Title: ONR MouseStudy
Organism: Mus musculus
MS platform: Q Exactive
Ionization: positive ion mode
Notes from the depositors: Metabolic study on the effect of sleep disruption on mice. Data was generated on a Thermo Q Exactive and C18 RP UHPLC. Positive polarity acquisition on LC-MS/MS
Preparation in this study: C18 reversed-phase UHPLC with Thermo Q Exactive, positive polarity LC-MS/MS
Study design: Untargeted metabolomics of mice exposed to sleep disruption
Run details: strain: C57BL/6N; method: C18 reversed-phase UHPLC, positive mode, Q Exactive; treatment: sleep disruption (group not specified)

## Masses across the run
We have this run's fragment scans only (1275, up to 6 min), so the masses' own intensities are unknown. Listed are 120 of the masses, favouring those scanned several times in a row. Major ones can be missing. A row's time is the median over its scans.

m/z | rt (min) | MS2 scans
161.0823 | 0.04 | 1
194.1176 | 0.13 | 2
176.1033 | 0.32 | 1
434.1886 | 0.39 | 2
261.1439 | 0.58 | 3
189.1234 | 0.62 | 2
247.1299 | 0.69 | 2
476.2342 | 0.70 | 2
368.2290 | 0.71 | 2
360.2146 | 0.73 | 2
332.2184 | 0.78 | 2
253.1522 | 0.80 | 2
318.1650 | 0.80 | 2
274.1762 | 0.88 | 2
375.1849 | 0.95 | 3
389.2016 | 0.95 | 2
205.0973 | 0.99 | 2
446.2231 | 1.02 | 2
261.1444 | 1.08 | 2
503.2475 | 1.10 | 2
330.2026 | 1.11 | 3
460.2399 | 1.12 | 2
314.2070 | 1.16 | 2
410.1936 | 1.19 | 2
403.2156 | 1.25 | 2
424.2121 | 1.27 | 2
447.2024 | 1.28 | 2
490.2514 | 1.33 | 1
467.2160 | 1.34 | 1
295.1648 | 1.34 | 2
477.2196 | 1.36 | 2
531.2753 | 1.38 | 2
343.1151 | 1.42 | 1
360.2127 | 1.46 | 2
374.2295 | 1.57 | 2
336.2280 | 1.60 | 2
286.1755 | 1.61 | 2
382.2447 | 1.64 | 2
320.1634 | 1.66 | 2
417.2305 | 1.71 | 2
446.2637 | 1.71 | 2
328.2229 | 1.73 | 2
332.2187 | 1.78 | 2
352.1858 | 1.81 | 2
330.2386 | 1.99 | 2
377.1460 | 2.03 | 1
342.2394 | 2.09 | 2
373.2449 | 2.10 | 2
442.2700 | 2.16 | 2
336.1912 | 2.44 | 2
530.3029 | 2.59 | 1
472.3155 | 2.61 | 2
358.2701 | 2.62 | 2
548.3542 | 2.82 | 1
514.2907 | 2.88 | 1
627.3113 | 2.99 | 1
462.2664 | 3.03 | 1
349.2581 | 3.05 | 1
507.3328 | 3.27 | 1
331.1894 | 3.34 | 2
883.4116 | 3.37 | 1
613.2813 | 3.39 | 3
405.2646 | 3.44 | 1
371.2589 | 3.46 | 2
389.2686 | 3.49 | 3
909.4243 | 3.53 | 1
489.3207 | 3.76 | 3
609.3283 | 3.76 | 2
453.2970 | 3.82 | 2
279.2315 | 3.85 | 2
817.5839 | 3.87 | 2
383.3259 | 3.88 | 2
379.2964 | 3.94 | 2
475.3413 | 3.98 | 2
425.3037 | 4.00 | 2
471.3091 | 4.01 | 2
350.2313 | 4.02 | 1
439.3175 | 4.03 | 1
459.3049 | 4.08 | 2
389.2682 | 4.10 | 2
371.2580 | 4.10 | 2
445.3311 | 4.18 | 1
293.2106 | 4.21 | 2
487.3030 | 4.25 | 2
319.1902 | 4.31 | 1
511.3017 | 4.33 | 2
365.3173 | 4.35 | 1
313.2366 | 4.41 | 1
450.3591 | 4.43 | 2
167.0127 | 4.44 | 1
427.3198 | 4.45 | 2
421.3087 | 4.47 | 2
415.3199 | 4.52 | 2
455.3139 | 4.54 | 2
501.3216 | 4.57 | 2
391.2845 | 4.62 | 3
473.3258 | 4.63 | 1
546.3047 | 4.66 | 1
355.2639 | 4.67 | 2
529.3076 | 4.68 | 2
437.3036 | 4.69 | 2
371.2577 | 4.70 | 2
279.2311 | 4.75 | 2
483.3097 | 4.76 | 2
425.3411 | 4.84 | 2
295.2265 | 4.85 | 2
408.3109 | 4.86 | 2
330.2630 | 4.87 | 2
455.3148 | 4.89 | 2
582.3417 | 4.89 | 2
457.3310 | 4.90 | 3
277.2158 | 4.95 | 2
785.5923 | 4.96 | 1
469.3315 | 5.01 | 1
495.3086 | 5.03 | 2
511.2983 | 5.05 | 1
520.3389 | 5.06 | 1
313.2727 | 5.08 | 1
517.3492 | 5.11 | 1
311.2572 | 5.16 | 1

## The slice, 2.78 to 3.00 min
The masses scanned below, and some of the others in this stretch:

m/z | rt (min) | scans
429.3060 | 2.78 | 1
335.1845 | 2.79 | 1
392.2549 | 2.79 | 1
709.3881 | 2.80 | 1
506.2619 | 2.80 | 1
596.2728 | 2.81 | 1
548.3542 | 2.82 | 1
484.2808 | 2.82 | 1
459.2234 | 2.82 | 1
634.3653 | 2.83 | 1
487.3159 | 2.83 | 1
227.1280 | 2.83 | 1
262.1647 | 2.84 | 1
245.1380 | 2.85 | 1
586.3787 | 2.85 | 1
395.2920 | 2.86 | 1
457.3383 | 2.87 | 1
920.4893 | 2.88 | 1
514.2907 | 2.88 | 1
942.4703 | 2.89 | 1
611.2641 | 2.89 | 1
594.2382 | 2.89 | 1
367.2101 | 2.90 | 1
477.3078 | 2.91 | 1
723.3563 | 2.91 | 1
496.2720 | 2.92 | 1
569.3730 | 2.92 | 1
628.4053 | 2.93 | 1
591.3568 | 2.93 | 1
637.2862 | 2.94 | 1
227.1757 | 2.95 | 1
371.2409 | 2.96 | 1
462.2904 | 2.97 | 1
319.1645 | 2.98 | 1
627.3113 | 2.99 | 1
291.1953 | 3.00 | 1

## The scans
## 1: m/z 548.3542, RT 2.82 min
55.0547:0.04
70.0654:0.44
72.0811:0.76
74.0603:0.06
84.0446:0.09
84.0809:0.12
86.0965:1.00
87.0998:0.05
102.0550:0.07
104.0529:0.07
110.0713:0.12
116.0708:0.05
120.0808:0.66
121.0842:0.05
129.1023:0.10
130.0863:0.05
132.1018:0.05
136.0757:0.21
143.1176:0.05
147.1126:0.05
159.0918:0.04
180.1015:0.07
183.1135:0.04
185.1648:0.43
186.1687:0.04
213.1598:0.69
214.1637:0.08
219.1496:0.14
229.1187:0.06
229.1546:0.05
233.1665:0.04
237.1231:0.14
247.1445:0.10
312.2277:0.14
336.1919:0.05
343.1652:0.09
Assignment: By mass alone: 116.0708 C5H10NO2+, 102.0550 C4H8NO2+, 86.0965 C5H12N+, 84.0809 C5H10N+, 84.0446 C4H6NO+, 74.0603 C3H8NO+, 72.0811 C4H10N+, 70.0654 C4H8N+. Often a marker: 86.0965 (leucine or isoleucine immonium), 70.0654 (proline immonium); isomers are possible.

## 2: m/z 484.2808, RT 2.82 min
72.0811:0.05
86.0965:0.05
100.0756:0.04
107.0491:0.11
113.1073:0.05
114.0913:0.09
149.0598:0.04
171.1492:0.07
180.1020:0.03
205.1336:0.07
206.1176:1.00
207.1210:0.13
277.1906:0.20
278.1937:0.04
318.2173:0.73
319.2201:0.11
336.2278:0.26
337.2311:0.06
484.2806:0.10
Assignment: [M+H]+ of C27H37N3O5; best candidate, uncertain: CC(=O)NCCCCN(CCCNC(=O)CCc1ccc(O)cc1)C(=O)CCc1ccc(O)cc1. Confidence 0.66. Likely class: Phenols.
Assigned peaks: 72.0811 C4H10N+ | 86.0965 C5H12N+ | 107.0491 C7H7O+ | 113.1073 C6H13N2+ | 114.0913 C6H12NO+ | 171.1492 C9H19N2O+ | 205.1336 C12H17N2O+ | 206.1176 C12H16NO2+ | 277.1906 C16H25N2O2+ | 318.2173 C18H28N3O2+ | 336.2278 C18H30N3O3+ | 484.2806 precursor
Structure candidates for C27H37N3O5 [M+H]+, most likely first: CC(=O)NCCCCN(CCCNC(=O)CCc1ccc(O)cc1)C(=O)CCc1ccc(O)cc1 (0.66) | none of these (0.34)

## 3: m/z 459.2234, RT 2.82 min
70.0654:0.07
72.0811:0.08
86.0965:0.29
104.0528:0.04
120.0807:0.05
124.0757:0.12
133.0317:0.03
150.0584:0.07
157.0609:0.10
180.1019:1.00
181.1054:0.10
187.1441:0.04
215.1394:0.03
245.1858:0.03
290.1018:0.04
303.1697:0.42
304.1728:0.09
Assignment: Tentative formulas, best first: C23H31N4O6+ 0.29. By mass alone: 157.0609 C6H9N2O3+, 86.0965 C5H12N+, 72.0811 C4H10N+, 70.0654 C4H8N+. Often a marker: 86.0965 (leucine or isoleucine immonium); isomers are possible.

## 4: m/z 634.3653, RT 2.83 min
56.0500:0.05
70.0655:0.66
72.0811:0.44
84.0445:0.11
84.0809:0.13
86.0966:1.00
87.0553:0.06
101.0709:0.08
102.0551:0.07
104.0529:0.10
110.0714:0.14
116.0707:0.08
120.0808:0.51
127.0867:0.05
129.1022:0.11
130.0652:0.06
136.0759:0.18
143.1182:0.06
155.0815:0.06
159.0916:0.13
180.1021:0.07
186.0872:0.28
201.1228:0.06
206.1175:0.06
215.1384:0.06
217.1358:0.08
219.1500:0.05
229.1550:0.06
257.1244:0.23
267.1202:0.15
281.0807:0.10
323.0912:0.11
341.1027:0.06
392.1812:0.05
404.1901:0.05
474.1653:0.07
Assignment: By mass alone: 159.0916 C10H11N2+, 143.1182 C7H15N2O+, 136.0759 C8H10NO+, 130.0652 C9H8N+, 116.0707 C5H10NO2+, 102.0551 C4H8NO2+, 101.0709 C4H9N2O+, 87.0553 C3H7N2O+, 86.0966 C5H12N+, 84.0809 C5H10N+, 84.0445 C4H6NO+, 72.0811 C4H10N+, 70.0655 C4H8N+, 56.0500 C3H6N+. Often a marker: 136.0759 (tyrosine immonium), 86.0966 (leucine or isoleucine immonium), 70.0655 (proline immonium); isomers are possible.

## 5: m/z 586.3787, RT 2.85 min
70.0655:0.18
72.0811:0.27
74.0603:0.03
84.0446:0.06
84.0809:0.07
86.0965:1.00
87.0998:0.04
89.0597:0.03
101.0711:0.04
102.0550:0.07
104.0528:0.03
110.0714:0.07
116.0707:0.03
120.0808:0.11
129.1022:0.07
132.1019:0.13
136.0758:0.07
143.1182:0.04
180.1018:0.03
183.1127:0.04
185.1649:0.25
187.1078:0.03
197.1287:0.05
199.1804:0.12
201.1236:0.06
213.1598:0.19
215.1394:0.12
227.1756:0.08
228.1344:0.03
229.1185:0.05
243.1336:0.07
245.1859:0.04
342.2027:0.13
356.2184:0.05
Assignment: Likely formula C28H51N5O8 ([M+H]+, ion C28H52N5O8+). Confidence 0.89.
Assigned peaks: 70.0655 C4H8N+ | 72.0811 C4H10N+ | 84.0446 C4H6NO+ | 84.0809 C5H10N+ | 86.0965 C5H12N+ | 102.0550 C4H8NO2+ | 110.0714 C5H8N3+ | 132.1019 C6H14NO2+ | 136.0758 C8H10NO+ | 185.1649 C10H21N2O+ | 197.1287 C10H17N2O2+ | 199.1804 C11H23N2O+ | 201.1236 C9H17N2O3+ | 213.1598 C11H21N2O2+ | 215.1394 C10H19N2O3+ | 227.1756 C12H23N2O2+ | 229.1185 C10H17N2O4+ | 243.1336 C11H19N2O4+ | 342.2027 C16H28N3O5+ | 356.2184 C17H30N3O5+

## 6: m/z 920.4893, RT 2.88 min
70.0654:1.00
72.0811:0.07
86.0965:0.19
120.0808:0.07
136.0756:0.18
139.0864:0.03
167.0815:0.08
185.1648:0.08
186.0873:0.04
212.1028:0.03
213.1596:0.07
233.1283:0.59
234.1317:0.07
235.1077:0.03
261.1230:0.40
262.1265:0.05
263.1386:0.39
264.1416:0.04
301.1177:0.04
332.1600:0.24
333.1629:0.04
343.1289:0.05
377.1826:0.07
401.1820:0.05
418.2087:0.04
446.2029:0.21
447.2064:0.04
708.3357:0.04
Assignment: By mass alone: 86.0965 C5H12N+, 72.0811 C4H10N+, 70.0654 C4H8N+. Often a marker: 86.0965 (leucine or isoleucine immonium), 70.0654 (proline immonium); isomers are possible.

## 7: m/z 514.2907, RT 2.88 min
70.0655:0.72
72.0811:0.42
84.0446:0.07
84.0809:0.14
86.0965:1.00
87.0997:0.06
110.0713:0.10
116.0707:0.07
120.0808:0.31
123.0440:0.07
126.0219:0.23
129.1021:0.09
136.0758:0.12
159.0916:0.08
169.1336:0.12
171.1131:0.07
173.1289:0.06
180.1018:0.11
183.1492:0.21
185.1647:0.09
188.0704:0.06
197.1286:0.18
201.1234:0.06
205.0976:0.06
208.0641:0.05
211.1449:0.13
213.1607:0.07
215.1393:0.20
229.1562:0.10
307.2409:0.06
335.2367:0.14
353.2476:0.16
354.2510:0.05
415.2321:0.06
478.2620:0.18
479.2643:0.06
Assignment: Tentative formulas, best first: C28H40N3O6+ 0.12. By mass alone: 159.0916 C10H11N2+, 116.0707 C5H10NO2+, 86.0965 C5H12N+, 84.0809 C5H10N+, 84.0446 C4H6NO+, 72.0811 C4H10N+, 70.0655 C4H8N+. Often a marker: 86.0965 (leucine or isoleucine immonium), 70.0655 (proline immonium); isomers are possible.

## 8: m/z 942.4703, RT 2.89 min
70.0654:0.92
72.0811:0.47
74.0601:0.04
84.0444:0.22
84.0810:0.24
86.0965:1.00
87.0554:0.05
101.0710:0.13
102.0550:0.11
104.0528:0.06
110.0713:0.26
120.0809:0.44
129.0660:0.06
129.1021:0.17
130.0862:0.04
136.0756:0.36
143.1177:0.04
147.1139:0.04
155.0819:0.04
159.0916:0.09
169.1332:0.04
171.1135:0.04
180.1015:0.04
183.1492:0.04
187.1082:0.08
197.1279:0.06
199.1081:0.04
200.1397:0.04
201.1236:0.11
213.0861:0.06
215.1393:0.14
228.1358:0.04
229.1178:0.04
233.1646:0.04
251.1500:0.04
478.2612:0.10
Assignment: By mass alone: 159.0916 C10H11N2+, 129.0660 C5H9N2O2+, 102.0550 C4H8NO2+, 101.0710 C4H9N2O+, 87.0554 C3H7N2O+, 86.0965 C5H12N+, 84.0810 C5H10N+, 84.0444 C4H6NO+, 72.0811 C4H10N+, 70.0654 C4H8N+. Often a marker: 86.0965 (leucine or isoleucine immonium), 84.0810 (lysine or pipecolate immonium), 84.0444 (glutamate or glutamine fragment); isomers are possible.

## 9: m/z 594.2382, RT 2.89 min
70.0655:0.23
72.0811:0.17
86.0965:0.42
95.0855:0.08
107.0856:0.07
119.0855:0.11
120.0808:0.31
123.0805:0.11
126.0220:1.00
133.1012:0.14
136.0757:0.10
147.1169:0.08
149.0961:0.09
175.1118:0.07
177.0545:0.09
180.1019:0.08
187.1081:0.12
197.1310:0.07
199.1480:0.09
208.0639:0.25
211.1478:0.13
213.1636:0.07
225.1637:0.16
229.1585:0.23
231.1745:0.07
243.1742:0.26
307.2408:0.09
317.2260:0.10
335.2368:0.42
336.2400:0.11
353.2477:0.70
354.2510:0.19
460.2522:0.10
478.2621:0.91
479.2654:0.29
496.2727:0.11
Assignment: Likely formula C26H43NO10S2 ([M+H]+, ion C26H44NO10S2+). Confidence 0.89.
Assigned peaks: 70.0655 C4H8N+ | 72.0811 C4H10N+ | 86.0965 C5H12N+ | 95.0855 C7H11+ | 107.0856 C8H11+ | 119.0855 C9H11+ | 123.0805 C8H11O+ | 126.0220 C2H8NO3S+ | 133.1012 C10H13+ | 136.0757 C8H10NO+ | 147.1169 C11H15+ | 149.0961 C10H13O+ | 175.1118 C12H15O+ | 177.0545 C10H9O3+ | 180.1019 C10H14NO2+ | 199.1480 C15H19+ | 208.0639 C7H14NO4S+ | 211.1478 C16H19+ | 213.1636 C16H21+ | 225.1637 C17H21+ | 229.1585 C16H21O+ | 231.1745 C16H23O+ | 243.1742 C17H23O+ | 307.2408 C23H31+ | 317.2260 C24H29+ | 335.2368 C24H31O+ | 353.2477 C24H33O2+ | 460.2522 C22H38NO9+ | 478.2621 C22H40NO10+ | 496.2727 C26H42NO6S+ loss of H2O4S
Structure candidates for C26H43NO10S2 [M+H]+, most likely first: CC(CCC(=O)NCCS(=O)(=O)O)C1CCC2C3C(OS(=O)(=O)O)CC4CC(=O)CCC4(C)C3CC(O)C12C (in silico) (0.08) | CC(CCC(=O)NCCS(=O)(=O)O)C1CCC2C3C(O)C=C4CC(OS(=O)(=O)O)CCC4(C)C3CC(O)C12C (0.07) | CC(CCC(=O)NCCS(=O)(=O)O)C1CCC2C3C(O)CC4CC(=O)CCC4(C)C3CC(OS(=O)(=O)O)C12C (in silico) (0.06) | none of these (0.79)

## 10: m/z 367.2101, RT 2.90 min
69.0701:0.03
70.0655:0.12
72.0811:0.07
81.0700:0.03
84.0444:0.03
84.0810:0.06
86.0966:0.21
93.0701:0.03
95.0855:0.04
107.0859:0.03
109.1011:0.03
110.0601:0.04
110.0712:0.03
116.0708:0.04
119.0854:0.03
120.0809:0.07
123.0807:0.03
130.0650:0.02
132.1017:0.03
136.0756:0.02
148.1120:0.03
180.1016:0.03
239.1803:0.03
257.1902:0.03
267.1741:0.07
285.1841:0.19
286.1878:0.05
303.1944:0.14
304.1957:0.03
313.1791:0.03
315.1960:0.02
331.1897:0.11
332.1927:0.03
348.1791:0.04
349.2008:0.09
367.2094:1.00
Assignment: Precursor loses H2O to 349.2008, 2 H2O to 331.1897, 3 H2O to 313.1791, CH2O2 + H2O to 303.1944. By mass alone: 148.1120 C10H14N+, 130.0650 C9H8N+, 123.0807 C8H11O+, 119.0854 C9H11+, 116.0708 C5H10NO2+, 109.1011 C8H13+, 107.0859 C8H11+, 95.0855 C7H11+, 93.0701 C7H9+, 86.0966 C5H12N+, 84.0810 C5H10N+, 84.0444 C4H6NO+, 81.0700 C6H9+, 72.0811 C4H10N+, 70.0655 C4H8N+, 69.0701 C5H9+. Often a marker: 86.0966 (leucine or isoleucine immonium), 84.0810 (lysine or pipecolate immonium), 70.0655 (proline immonium); isomers are possible.

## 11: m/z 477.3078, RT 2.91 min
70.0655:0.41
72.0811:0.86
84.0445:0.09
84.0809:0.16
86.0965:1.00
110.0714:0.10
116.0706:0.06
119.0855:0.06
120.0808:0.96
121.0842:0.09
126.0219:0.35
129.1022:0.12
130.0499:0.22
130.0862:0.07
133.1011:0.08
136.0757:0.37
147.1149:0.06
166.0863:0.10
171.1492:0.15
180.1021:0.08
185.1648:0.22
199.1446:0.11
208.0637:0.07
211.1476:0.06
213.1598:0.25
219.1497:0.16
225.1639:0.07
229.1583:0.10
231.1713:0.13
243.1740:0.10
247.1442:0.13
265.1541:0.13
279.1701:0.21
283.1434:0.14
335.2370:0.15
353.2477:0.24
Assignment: Likely formula C25H40N4O5 ([M+H]+, ion C25H41N4O5+). Confidence 0.90. Likely class: Polypeptides.
Assigned peaks: 70.0655 C4H8N+ | 72.0811 C4H10N+ | 84.0445 C4H6NO+ | 84.0809 C5H10N+ | 86.0965 C5H12N+ | 110.0714 C5H8N3+ | 116.0706 C5H10NO2+ | 119.0855 C9H11+ | 130.0499 C5H8NO3+ | 130.0862 C6H12NO2+ | 133.1011 C10H13+ | 136.0757 C8H10NO+ | 166.0863 C9H12NO2+ | 171.1492 C9H19N2O+ | 180.1021 C10H14NO2+ | 185.1648 C10H21N2O+ | 199.1446 C10H19N2O2+ | 211.1476 C16H19+ | 213.1598 C11H21N2O2+ | 219.1497 C13H19N2O+ | 225.1639 C17H21+ | 229.1583 C16H21O+ | 231.1713 C11H23N2O3+ | 243.1740 C17H23O+ | 247.1442 C14H19N2O2+ | 265.1541 C14H21N2O3+ | 279.1701 C15H23N2O3+

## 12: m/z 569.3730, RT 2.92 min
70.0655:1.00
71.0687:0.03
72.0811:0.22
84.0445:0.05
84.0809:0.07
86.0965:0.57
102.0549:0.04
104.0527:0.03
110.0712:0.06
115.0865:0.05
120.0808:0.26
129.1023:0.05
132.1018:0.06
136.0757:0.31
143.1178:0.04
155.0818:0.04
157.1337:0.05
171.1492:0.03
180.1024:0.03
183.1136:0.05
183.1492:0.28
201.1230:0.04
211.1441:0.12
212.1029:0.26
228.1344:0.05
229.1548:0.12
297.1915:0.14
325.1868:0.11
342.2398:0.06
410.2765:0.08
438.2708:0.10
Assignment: By mass alone: 86.0965 C5H12N+, 84.0809 C5H10N+, 84.0445 C4H6NO+, 72.0811 C4H10N+, 70.0655 C4H8N+. Often a marker: 86.0965 (leucine or isoleucine immonium), 70.0655 (proline immonium); isomers are possible.

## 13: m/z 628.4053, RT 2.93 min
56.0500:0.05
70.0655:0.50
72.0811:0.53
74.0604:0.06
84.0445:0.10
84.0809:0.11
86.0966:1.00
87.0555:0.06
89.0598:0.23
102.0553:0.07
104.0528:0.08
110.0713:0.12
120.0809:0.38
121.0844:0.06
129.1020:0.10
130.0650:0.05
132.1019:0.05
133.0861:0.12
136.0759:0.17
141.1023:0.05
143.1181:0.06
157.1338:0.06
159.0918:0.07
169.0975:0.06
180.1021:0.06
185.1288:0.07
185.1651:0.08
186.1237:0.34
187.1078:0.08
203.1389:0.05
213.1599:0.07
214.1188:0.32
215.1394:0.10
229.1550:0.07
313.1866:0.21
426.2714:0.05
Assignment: By mass alone: 159.0918 C10H11N2+, 157.1338 C8H17N2O+, 143.1181 C7H15N2O+, 133.0861 C6H13O3+, 130.0650 C9H8N+, 102.0553 C4H8NO2+, 89.0598 C4H9O2+, 87.0555 C3H7N2O+, 86.0966 C5H12N+, 84.0809 C5H10N+, 84.0445 C4H6NO+, 74.0604 C3H8NO+, 72.0811 C4H10N+, 70.0655 C4H8N+, 56.0500 C3H6N+. Often a marker: 89.0598 (polyethylene glycol unit), 86.0966 (leucine or isoleucine immonium), 70.0655 (proline immonium); isomers are possible.

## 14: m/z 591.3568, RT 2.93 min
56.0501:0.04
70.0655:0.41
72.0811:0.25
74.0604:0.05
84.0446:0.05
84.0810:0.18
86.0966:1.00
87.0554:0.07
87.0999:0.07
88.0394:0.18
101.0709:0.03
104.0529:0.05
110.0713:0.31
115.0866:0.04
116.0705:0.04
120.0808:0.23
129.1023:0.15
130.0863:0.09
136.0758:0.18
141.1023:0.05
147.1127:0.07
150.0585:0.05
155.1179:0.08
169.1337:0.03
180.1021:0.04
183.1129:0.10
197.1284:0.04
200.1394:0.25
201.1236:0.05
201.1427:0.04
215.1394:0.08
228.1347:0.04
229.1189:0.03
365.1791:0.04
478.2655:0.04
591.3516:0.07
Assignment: By mass alone: 147.1127 C6H15N2O2+, 88.0394 C3H6NO2+, 87.0554 C3H7N2O+, 86.0966 C5H12N+, 84.0810 C5H10N+, 84.0446 C4H6NO+, 74.0604 C3H8NO+, 72.0811 C4H10N+, 70.0655 C4H8N+. Often a marker: 86.0966 (leucine or isoleucine immonium), 84.0810 (lysine or pipecolate immonium), 70.0655 (proline immonium); isomers are possible.

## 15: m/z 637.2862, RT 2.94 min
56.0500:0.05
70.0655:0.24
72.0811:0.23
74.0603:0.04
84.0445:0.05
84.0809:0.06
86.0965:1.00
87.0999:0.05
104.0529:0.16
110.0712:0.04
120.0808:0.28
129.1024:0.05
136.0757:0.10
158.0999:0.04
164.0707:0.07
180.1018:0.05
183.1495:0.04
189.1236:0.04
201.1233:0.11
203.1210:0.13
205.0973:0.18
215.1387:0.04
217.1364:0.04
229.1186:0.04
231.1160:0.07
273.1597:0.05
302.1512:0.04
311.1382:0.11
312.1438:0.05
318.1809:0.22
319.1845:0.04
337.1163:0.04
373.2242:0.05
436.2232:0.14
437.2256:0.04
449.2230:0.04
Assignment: Best ion formula, uncertain: C33H41N4O9+. A better scan would help confirm this. Confidence 0.65.
Assigned peaks: 56.0500 C3H6N+ | 70.0655 C4H8N+ | 72.0811 C4H10N+ | 84.0445 C4H6NO+ | 84.0809 C5H10N+ | 86.0965 C5H12N+ | 110.0712 C5H8N3+ | 136.0757 C8H10NO+ | 164.0707 C9H10NO2+ | 180.1018 C10H14NO2+ | 183.1495 C10H19N2O+ | 201.1233 C9H17N2O3+ | 205.0973 C11H13N2O2+ | 229.1186 C10H17N2O4+ | 231.1160 C18H15+ | 273.1597 C16H21N2O2+ | 311.1382 C18H19N2O3+ | 318.1809 C17H24N3O3+ | 436.2232 C25H30N3O4+

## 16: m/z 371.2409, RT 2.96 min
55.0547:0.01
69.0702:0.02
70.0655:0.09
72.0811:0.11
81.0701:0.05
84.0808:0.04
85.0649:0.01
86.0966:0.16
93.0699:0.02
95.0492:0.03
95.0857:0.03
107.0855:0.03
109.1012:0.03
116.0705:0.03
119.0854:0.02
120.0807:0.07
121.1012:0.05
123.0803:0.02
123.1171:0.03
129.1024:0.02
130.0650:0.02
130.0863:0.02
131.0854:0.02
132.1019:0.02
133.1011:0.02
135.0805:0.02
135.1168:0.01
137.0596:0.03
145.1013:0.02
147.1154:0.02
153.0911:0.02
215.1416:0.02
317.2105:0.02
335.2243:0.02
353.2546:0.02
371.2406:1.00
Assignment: Precursor loses 3 H2O to 317.2105. By mass alone: 145.1013 C11H13+, 135.1168 C10H15+, 133.1011 C10H13+, 131.0854 C10H11+, 130.0650 C9H8N+, 123.1171 C9H15+, 121.1012 C9H13+, 119.0854 C9H11+, 116.0705 C5H10NO2+, 109.1012 C8H13+, 107.0855 C8H11+, 95.0857 C7H11+, 93.0699 C7H9+, 86.0966 C5H12N+, 84.0808 C5H10N+, 81.0701 C6H9+, 72.0811 C4H10N+, 70.0655 C4H8N+, 69.0702 C5H9+, 55.0547 C4H7+. Often a marker: 86.0966 (leucine or isoleucine immonium), 84.0808 (lysine or pipecolate immonium), 70.0655 (proline immonium); isomers are possible.

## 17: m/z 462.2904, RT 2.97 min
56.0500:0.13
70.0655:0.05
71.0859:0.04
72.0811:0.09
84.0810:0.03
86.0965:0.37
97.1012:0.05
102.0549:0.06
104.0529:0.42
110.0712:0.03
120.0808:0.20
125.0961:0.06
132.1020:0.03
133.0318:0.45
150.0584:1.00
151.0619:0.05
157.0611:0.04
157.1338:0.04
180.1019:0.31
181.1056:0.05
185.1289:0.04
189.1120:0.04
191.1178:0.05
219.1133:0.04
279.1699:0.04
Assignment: Best ion formula, uncertain: C23H44NO6S+. A better scan would help confirm this. Confidence 0.65.
Assigned peaks: 56.0500 C3H6N+ | 70.0655 C4H8N+ | 72.0811 C4H10N+ | 86.0965 C5H12N+ | 97.1012 C7H13+ | 102.0549 C4H8NO2+ | 104.0529 C4H10NS+ | 125.0961 C8H13O+ | 133.0318 C5H9O2S+ | 150.0584 C5H12NO2S+ | 180.1019 C10H14NO2+ | 189.1120 C9H17O4+

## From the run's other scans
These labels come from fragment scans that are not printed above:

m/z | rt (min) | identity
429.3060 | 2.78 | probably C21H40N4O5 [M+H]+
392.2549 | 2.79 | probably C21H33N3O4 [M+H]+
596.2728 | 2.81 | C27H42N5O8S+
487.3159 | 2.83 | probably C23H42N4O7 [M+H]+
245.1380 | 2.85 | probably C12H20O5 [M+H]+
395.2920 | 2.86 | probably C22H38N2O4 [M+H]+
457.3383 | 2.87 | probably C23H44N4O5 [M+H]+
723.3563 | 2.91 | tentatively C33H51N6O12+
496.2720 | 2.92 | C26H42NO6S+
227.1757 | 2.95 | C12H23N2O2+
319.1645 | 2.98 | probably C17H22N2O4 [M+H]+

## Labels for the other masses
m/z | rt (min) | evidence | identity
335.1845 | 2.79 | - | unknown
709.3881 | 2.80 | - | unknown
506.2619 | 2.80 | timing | probably [M+Na]+ of the molecule that gives 484.2808 (C27H37N3O5)
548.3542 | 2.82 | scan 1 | unknown
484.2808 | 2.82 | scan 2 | tentatively CC(=O)NCCCCN(CCCNC(=O)CCc1ccc(O)cc1)C(=O)CCc1ccc(O)cc1, C27H37N3O5 [M+H]+
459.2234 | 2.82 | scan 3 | unknown
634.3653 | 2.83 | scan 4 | unknown
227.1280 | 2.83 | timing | probably [M+H-H2O]+ of the molecule that gives 245.1380 (C12H20O5)
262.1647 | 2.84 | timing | probably [M+NH4]+ of the molecule that gives 245.1380 (C12H20O5)
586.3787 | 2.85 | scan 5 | probably C28H51N5O8 [M+H]+
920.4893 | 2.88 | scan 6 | unknown
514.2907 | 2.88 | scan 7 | unknown
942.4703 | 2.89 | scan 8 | unknown
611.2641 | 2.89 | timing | probably [M+NH4]+ of the molecule that gives 594.2382 (C26H43NO10S2)
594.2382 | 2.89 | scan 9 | probably C26H43NO10S2 [M+H]+
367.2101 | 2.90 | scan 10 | unknown
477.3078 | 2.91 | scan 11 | probably C25H40N4O5 [M+H]+
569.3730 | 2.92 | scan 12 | unknown
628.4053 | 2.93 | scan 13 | unknown
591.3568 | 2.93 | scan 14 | unknown
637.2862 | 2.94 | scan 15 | tentatively C33H41N4O9+
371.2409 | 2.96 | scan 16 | unknown
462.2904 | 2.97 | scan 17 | tentatively C23H44NO6S+
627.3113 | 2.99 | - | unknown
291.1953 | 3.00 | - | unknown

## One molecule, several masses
- At 2.82 min, 2 masses probably come from one molecule, tentatively CC(=O)NCCCCN(CCCNC(=O)CCc1ccc(O)cc1)C(=O)CCc1ccc(O)cc1 (C27H37N3O5): 484.2808 [M+H]+ and 506.2619 [M+Na]+.
- At 2.85 min, 3 masses probably come from one molecule, C12H20O5: 245.1380 [M+H]+, 262.1647 [M+NH4]+ and 227.1280 [M+H-H2O]+.
- At 2.89 min, 2 masses probably come from one molecule, C26H43NO10S2: 594.2382 [M+H]+ and 611.2641 [M+NH4]+.